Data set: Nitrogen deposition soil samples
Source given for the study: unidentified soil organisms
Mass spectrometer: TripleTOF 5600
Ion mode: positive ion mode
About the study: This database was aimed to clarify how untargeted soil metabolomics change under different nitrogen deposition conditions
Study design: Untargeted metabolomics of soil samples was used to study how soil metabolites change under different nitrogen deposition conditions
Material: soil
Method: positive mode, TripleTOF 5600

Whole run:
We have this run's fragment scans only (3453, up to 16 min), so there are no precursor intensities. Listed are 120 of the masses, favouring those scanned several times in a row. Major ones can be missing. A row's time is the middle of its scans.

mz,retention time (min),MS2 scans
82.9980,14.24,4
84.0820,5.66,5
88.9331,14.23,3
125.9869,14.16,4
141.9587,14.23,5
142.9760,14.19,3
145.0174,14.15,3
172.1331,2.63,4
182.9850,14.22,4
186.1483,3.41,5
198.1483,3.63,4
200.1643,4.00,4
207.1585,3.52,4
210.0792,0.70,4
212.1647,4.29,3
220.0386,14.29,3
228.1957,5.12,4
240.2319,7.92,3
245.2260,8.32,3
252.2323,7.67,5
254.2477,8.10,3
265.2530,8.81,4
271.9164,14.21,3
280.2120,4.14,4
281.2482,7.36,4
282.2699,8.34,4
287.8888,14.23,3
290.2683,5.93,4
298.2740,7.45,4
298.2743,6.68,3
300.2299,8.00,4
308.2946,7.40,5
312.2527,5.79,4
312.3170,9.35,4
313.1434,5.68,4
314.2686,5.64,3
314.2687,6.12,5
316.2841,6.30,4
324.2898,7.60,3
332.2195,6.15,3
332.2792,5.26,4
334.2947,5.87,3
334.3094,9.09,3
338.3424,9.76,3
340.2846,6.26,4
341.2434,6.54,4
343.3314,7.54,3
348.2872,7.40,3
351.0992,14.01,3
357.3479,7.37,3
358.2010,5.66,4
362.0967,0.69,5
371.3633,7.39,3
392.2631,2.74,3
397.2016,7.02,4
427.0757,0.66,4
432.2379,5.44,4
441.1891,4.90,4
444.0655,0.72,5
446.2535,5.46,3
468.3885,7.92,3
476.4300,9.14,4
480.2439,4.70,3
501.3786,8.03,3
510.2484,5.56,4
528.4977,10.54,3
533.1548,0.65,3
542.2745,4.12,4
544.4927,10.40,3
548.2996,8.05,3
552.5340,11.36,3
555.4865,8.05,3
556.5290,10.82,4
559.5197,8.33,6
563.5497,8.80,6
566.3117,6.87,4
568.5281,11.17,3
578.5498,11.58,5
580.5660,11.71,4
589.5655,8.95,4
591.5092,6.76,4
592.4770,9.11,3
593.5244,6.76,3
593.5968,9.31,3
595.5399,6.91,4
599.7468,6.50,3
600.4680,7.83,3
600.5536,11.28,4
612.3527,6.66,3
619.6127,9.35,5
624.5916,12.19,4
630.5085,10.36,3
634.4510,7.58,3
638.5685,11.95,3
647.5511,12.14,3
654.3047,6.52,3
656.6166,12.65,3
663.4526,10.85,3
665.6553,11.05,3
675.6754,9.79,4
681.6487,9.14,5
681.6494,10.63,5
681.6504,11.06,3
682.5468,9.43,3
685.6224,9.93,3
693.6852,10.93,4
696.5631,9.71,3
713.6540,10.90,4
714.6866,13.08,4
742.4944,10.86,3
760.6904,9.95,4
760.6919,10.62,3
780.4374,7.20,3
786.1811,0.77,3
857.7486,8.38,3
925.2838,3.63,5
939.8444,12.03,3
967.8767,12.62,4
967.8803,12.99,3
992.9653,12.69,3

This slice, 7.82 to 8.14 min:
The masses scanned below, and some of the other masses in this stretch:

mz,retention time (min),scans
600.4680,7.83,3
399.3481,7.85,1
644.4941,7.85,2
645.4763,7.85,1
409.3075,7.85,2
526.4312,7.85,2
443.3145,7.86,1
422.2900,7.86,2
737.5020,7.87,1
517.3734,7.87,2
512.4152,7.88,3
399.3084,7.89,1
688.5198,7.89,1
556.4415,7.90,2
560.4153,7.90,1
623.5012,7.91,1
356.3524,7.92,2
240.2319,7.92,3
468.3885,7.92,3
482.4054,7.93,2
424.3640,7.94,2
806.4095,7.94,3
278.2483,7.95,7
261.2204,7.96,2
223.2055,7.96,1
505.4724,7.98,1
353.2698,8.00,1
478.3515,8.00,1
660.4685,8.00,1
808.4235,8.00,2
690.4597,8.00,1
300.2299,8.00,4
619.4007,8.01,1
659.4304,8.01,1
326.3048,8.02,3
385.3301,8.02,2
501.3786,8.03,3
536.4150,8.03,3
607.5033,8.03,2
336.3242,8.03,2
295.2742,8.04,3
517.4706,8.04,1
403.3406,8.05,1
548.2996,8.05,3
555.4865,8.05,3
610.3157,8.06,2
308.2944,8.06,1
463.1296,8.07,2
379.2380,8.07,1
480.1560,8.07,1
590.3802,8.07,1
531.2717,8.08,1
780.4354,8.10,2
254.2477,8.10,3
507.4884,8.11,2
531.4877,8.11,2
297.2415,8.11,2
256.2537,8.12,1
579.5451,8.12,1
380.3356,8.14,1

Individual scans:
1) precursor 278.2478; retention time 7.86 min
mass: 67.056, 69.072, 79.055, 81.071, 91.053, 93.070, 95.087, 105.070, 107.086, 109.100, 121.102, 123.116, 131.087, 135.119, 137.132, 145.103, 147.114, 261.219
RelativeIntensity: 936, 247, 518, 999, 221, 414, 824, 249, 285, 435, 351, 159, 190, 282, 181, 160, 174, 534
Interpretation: The ion is C18H32NO+.

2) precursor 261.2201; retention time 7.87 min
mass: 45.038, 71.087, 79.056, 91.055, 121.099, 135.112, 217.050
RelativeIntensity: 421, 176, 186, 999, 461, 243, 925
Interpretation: Best ion formula, uncertain: C18H29O+. This scan alone may not settle the call.

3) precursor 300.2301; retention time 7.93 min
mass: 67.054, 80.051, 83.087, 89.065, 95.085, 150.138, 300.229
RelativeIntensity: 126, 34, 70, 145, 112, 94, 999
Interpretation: The ion is C18H31NNaO+. This ion alone may not settle the call. Estimated probability 0.96.
Peak assignments:
  67.054: C5H7+
  95.085: C7H11+
  300.229: precursor

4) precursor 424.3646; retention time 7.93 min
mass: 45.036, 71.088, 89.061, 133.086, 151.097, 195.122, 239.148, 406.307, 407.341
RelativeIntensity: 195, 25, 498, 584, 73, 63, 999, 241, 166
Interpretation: Likely Laureth-5, CCCCCCCCCCCCOCCOCCOCCOCCOCCO or a close isomer (C22H46O6, [M+NH4]+). Estimated probability 0.75. Likely class: Organooxygen compounds.
Structure candidates for C22H46O6 [M+NH4]+, most likely first:
  0.47 Laureth-5, CCCCCCCCCCCCOCCOCCOCCOCCOCCO
  0.17 CCCCCCCCCCC(C)OCCOCCOCCOCCOCCO
  0.09 CCCCCCCCCC(CC)OCCOCCOCCOCCOCCO
  0.04 CCCCCCCC(CCCC)OCCOCCOCCOCCOCCO
  0.23 something else
Peak assignments:
  151.097: C6H15O4+
  195.122: C8H19O5+
  239.148: C10H23O6+

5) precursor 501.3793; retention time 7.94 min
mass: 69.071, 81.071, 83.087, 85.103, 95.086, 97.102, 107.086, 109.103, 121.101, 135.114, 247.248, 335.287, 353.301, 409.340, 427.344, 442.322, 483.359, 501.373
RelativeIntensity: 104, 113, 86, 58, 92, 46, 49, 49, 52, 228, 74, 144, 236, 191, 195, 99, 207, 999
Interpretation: Fragments with one fitting formula: 121.101 C9H13+, 107.086 C8H11+, 97.102 C7H13+, 95.086 C7H11+, 81.071 C6H9+, 69.071 C5H9+.

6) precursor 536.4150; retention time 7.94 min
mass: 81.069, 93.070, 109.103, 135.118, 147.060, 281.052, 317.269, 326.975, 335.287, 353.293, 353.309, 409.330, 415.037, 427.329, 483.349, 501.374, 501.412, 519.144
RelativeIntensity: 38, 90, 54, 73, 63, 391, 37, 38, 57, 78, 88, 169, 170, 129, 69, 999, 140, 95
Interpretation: The ion is C28H58NO8+. This scan alone may not settle the call.

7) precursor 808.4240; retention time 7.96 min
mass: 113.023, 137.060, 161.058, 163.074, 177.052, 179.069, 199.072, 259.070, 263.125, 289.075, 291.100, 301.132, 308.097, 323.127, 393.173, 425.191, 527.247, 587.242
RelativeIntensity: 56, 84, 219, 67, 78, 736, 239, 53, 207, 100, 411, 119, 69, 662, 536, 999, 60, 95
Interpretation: Likely formula C45H58O12 ([M+NH4]+, ion C45H62NO12+). Estimated probability 0.79.
Structure candidates for C45H58O12 [M+NH4]+, most likely first:
  0.19 COc1cc(C(Oc2ccc(C=CCOC(=O)CC(C)C)cc2OC)C(COC(=O)CC(C)C)Oc2ccc(C=CCOC(=O)CC(C)C)cc2OC)ccc1O (in silico)
  0.81 something else
Peak assignments:
  113.023: C5H5O3+
  137.060: C8H9O2+
  289.075: C8H17O11+
  291.100: C19H15O3+
  301.132: C17H19NO4+•
  308.097: C11H18NO9+
  323.127: C20H19O4+
  393.173: C17H29O10+
  425.191: C32H25O+
  527.247: C26H39O11+

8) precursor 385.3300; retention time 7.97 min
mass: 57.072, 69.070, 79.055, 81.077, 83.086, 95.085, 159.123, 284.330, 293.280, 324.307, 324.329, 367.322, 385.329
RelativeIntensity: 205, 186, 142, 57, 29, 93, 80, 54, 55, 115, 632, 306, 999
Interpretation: Best ion formula, uncertain: C23H45O4+. This scan alone may not settle the call.

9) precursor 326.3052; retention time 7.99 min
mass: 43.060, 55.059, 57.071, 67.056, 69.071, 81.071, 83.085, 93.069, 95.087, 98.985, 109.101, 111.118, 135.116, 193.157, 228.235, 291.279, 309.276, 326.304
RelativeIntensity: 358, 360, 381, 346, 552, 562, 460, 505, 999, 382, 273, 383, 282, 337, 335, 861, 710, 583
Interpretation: The ion is C20H40NO2+. This scan alone may not settle the call.

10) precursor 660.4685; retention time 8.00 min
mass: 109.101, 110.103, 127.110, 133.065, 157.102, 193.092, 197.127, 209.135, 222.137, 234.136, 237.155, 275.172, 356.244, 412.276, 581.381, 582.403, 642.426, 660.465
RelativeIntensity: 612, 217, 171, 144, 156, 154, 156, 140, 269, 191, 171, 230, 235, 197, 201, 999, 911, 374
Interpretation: Fragments with one fitting formula: 109.101 C8H13+.

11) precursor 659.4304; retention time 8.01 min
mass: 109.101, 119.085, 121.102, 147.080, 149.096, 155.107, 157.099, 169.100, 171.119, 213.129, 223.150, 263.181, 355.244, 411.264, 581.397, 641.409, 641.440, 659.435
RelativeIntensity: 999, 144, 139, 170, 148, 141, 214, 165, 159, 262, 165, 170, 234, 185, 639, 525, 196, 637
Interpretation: Fucoxanthin, CC(=O)OC1CC(C)(C)C(=C=CC(C)=CC=CC(C)=CC=CC=C(C)C=CC=C(C)C(=O)CC23OC2(C)CC(O)CC3(C)C)C(C)(O)C1 or a close isomer (C42H58O6, [M+H]+). Estimated probability 0.94. Likely class: Prenol lipids.
Structure candidates for C42H58O6 [M+H]+, most likely first:
  0.33 Fucoxanthin, CC(=O)OC1CC(C)(C)C(=C=CC(C)=CC=CC(C)=CC=CC=C(C)C=CC=C(C)C(=O)CC23OC2(C)CC(O)CC3(C)C)C(C)(O)C1
  0.11 CC(=O)OC1CC(O)C(=C=C(C)C(C)=CC=CC(C)=CC=CC=C(C)C=CC=C(C)C(=O)CC23OC2(C)CC(O)CC3(C)C)C(C)(C)C1
  0.56 something else
Peak assignments:
  109.101: C8H13+
  119.085: C9H11+
  121.102: C9H13+
  147.080: C10H11O+
  149.096: C10H13O+
  155.107: C9H15O2+
  169.100: C13H13+
  263.181: C20H23+
  581.397: C40H53O3+ (C2H6O3 lost)
  659.435: precursor

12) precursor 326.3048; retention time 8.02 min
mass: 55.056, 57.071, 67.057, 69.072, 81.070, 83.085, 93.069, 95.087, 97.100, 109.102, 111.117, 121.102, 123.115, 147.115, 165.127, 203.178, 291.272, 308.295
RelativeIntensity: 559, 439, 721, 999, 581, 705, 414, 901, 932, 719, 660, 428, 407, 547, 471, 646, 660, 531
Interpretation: The ion is C20H40NO2+. This scan alone may not settle the call.

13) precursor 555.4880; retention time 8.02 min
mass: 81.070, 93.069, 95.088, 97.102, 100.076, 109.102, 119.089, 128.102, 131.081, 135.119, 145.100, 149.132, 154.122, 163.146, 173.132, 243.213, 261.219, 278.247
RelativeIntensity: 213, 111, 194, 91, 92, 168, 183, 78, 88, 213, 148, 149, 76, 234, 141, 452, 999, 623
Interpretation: Best ion formula, uncertain: C36H63N2O2+. This scan alone may not settle the call. Some main peaks are unassigned, so the spectrum may be mixed.

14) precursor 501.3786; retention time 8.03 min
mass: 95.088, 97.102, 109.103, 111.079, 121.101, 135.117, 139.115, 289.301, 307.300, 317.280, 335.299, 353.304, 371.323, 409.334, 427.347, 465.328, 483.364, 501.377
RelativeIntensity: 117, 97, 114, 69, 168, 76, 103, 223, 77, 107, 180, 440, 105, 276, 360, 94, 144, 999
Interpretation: Best ion formula, uncertain: C28H53O7+.

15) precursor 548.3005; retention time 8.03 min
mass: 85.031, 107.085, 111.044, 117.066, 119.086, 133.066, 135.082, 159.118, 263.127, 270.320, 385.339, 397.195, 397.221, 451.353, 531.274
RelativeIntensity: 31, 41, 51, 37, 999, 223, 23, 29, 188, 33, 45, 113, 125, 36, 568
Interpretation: Likely formula C33H38O6 ([M+NH4]+, ion C33H42NO6+). Estimated probability 0.86.
Peak assignments:
  107.085: C8H11+
  111.044: C6H7O2+
  119.086: C9H11+
  263.127: C15H19O4+
  531.274: C33H39O6+ (NH3 lost)

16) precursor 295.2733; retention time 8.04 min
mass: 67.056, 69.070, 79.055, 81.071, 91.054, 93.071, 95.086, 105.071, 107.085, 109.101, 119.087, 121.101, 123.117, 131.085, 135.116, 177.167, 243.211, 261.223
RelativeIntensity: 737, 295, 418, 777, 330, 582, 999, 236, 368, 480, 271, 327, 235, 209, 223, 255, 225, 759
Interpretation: Best ion formula, uncertain: C18H35N2O+. This ion alone may not settle the call. Estimated probability 0.79.
Peak assignments:
  69.070: C5H9+
  79.055: C6H7+
  81.071: C6H9+
  91.054: C7H7+
  93.071: C7H9+
  95.086: C7H11+
  107.085: C8H11+
  109.101: C8H13+
  121.101: C9H13+
  123.117: C9H15+
  131.085: C10H11+
  135.116: C10H15+

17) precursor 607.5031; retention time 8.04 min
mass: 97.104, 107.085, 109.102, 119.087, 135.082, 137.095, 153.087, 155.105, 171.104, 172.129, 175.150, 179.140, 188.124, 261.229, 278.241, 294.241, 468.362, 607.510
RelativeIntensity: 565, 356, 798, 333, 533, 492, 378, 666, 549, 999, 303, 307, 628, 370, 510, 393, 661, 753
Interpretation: Unassigned.

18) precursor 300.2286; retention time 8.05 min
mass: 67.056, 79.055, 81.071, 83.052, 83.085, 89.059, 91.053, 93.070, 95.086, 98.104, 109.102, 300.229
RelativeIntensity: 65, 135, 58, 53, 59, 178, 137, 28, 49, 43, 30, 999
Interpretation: The ion is C18H31NNaO+. This ion alone may not settle the call.

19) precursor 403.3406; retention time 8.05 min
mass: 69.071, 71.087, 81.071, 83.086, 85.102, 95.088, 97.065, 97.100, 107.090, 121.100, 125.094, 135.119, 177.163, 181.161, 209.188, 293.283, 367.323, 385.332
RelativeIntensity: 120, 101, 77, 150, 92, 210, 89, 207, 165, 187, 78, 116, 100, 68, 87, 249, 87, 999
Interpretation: Tentatively the lipid MG 20:0;O (C23H46O5, [M+H]+). Estimated probability 0.54.
Peak assignments:
  81.071: C6H9+
  83.086: C6H11+
  85.102: C6H13+
  97.065: C6H9O+
  121.100: C9H13+
  177.163: C13H21+
  293.283: C20H37O+
  385.332: C23H45O4+ (H2O lost)

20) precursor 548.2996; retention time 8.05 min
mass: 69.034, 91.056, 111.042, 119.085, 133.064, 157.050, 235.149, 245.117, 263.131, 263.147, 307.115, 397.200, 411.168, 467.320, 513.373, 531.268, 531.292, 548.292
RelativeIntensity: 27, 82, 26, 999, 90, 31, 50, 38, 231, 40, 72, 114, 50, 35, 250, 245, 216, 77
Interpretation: Best ion formula, uncertain: C33H42NO6+. This scan alone may not settle the call. Estimated probability 0.88.
Peak assignments:
  119.085: C9H11+
  133.064: C9H9O+
  235.149: C18H19+
  263.131: C18H17NO+•
  397.200: C24H29O5+

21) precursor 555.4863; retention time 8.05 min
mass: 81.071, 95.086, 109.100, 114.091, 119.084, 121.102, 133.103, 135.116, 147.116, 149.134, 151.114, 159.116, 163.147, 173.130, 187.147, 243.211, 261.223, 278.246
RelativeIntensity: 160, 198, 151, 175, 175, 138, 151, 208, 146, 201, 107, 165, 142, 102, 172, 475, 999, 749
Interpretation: Best ion formula, uncertain: C36H63N2O2+. Estimated probability 0.79.
Peak assignments:
  95.086: C7H11+
  109.100: C8H13+
  114.091: C6H12NO+
  119.084: C9H11+
  121.102: C9H13+
  135.116: C10H15+
  147.116: C11H15+
  163.147: C12H19+
  243.211: C18H27+
  278.246: C18H32NO+

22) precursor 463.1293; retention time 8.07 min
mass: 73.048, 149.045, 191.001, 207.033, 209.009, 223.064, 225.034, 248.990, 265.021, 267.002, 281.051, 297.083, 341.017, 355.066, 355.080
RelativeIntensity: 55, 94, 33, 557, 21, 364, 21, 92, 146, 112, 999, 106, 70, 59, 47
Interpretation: Reads as siloxane background ion. Estimated probability 0.95.

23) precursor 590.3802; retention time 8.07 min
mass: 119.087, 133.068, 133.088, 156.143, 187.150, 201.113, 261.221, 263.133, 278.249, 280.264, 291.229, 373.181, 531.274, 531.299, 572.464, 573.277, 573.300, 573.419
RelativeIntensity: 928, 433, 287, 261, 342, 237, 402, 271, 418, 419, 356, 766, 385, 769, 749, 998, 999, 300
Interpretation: Fragments with one fitting formula: 119.087 C9H11+.

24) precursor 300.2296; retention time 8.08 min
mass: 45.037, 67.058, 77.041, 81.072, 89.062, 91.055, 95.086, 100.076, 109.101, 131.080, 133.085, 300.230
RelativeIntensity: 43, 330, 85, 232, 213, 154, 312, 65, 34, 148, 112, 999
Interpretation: The ion is C18H31NNaO+. This ion alone may not settle the call.

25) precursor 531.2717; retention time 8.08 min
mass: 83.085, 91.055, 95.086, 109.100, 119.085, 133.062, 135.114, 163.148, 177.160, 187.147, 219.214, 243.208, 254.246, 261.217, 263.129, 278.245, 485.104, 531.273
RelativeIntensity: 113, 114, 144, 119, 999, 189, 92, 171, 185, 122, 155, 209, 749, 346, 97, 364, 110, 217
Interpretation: Elutes with scan 15, and together they fit one molecule, C33H38O6, as [M+NH4]+ there and [M+H]+ here. So this ion is probably C33H39O6+.

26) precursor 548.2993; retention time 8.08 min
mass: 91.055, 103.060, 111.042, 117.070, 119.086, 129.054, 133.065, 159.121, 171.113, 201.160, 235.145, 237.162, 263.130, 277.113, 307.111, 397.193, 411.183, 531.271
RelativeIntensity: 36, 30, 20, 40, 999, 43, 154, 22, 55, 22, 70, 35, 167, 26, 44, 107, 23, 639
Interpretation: Likely formula C33H38O6 ([M+NH4]+, ion C33H42NO6+). Estimated probability 0.88.
Peak assignments:
  117.070: C9H9+
  119.086: C9H11+
  129.054: C6H9O3+
  133.065: C9H9O+
  263.130: C18H17NO+•
  531.271: C33H39O6+ (NH3 lost)

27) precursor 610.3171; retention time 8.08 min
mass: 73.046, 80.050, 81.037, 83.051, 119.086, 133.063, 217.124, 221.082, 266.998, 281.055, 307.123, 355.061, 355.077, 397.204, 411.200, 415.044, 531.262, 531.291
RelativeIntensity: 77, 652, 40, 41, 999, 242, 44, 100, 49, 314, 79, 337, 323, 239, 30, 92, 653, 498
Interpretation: Fragments with one fitting formula: 119.086 C9H11+, 80.050 C5H6N+.

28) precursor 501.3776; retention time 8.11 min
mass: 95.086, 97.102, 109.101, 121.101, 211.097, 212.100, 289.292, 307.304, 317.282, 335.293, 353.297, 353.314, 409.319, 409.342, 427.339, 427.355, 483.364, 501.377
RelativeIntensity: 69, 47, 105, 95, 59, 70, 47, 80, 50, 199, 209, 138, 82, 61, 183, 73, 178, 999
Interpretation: Best ion formula, uncertain: C28H53O7+. This scan alone may not settle the call.

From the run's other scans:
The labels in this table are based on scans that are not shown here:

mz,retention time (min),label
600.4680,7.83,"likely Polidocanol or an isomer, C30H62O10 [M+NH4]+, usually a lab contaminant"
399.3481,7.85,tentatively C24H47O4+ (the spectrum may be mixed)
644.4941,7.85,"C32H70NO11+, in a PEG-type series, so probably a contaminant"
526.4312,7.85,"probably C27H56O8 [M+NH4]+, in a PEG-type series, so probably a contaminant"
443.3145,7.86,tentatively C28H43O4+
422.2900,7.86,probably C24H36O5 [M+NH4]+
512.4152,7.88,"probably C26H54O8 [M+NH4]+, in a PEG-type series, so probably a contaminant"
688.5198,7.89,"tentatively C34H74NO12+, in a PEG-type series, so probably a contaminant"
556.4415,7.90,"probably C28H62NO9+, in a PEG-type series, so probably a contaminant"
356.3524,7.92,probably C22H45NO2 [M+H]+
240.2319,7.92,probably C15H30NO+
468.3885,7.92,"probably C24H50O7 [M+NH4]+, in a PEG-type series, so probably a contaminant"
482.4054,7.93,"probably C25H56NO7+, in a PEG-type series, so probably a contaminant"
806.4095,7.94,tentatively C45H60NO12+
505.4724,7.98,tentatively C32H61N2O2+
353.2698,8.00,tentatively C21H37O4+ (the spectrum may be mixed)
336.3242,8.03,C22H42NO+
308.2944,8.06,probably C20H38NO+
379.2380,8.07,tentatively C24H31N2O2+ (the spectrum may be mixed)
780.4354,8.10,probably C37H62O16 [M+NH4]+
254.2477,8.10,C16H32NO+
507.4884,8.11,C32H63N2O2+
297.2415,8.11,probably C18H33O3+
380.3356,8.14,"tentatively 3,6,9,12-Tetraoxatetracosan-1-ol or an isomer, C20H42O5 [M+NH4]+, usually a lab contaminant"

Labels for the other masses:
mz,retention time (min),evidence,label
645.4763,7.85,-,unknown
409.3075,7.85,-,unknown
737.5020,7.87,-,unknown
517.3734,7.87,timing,"probably [M+Na]+ of the molecule that gives 512.4152 (C26H54O8), in a PEG-type series, so probably a contaminant"
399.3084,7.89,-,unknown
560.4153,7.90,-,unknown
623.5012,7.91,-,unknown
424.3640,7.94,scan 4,"likely Laureth-5 or an isomer, C22H46O6 [M+NH4]+, usually a lab contaminant"
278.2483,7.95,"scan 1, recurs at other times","probably C18H32NO+ (perhaps background, or a peak's tail)"
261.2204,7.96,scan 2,tentatively C18H29O+
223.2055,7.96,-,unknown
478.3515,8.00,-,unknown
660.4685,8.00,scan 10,unknown
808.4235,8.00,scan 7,probably C45H58O12 [M+NH4]+
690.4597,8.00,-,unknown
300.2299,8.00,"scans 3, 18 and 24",probably C18H31NNaO+
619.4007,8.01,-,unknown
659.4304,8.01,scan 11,"Fucoxanthin or an isomer, C42H58O6 [M+H]+"
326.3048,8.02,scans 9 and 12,probably C20H40NO2+
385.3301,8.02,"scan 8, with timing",probably [M+H-H2O]+ of the molecule that gives 403.3406 (tentatively MG 20:0;O)
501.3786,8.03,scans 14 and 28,tentatively C28H53O7+
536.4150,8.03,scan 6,probably C28H58NO8+
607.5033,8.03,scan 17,unknown
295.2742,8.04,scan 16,tentatively C18H35N2O+
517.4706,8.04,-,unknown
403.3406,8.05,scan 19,"tentatively MG 20:0;O, C23H46O5 [M+H]+"
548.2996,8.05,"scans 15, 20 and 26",probably C33H38O6 [M+NH4]+
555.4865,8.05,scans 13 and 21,tentatively C36H63N2O2+ (the spectrum may be mixed)
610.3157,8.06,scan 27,unknown
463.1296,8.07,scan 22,probably a siloxane background ion
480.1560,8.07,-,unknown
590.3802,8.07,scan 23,unknown
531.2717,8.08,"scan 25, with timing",probably [M+H]+ of the molecule that gives 548.2996 (C33H38O6)
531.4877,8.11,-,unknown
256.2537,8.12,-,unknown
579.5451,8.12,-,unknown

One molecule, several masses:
- At 7.88 min, 2 masses probably come from one molecule, C26H54O8, in a PEG-type series, so probably a contaminant: 512.4152 [M+NH4]+ and 517.3734 [M+Na]+.
- At 8.05 min, 2 masses probably come from one molecule, tentatively MG 20:0;O (C23H46O5): 403.3406 [M+H]+ and 385.3301 [M+H-H2O]+.
- At 8.05 min, 2 masses probably come from one molecule, C33H38O6: 548.2996 [M+NH4]+ and 531.2717 [M+H]+.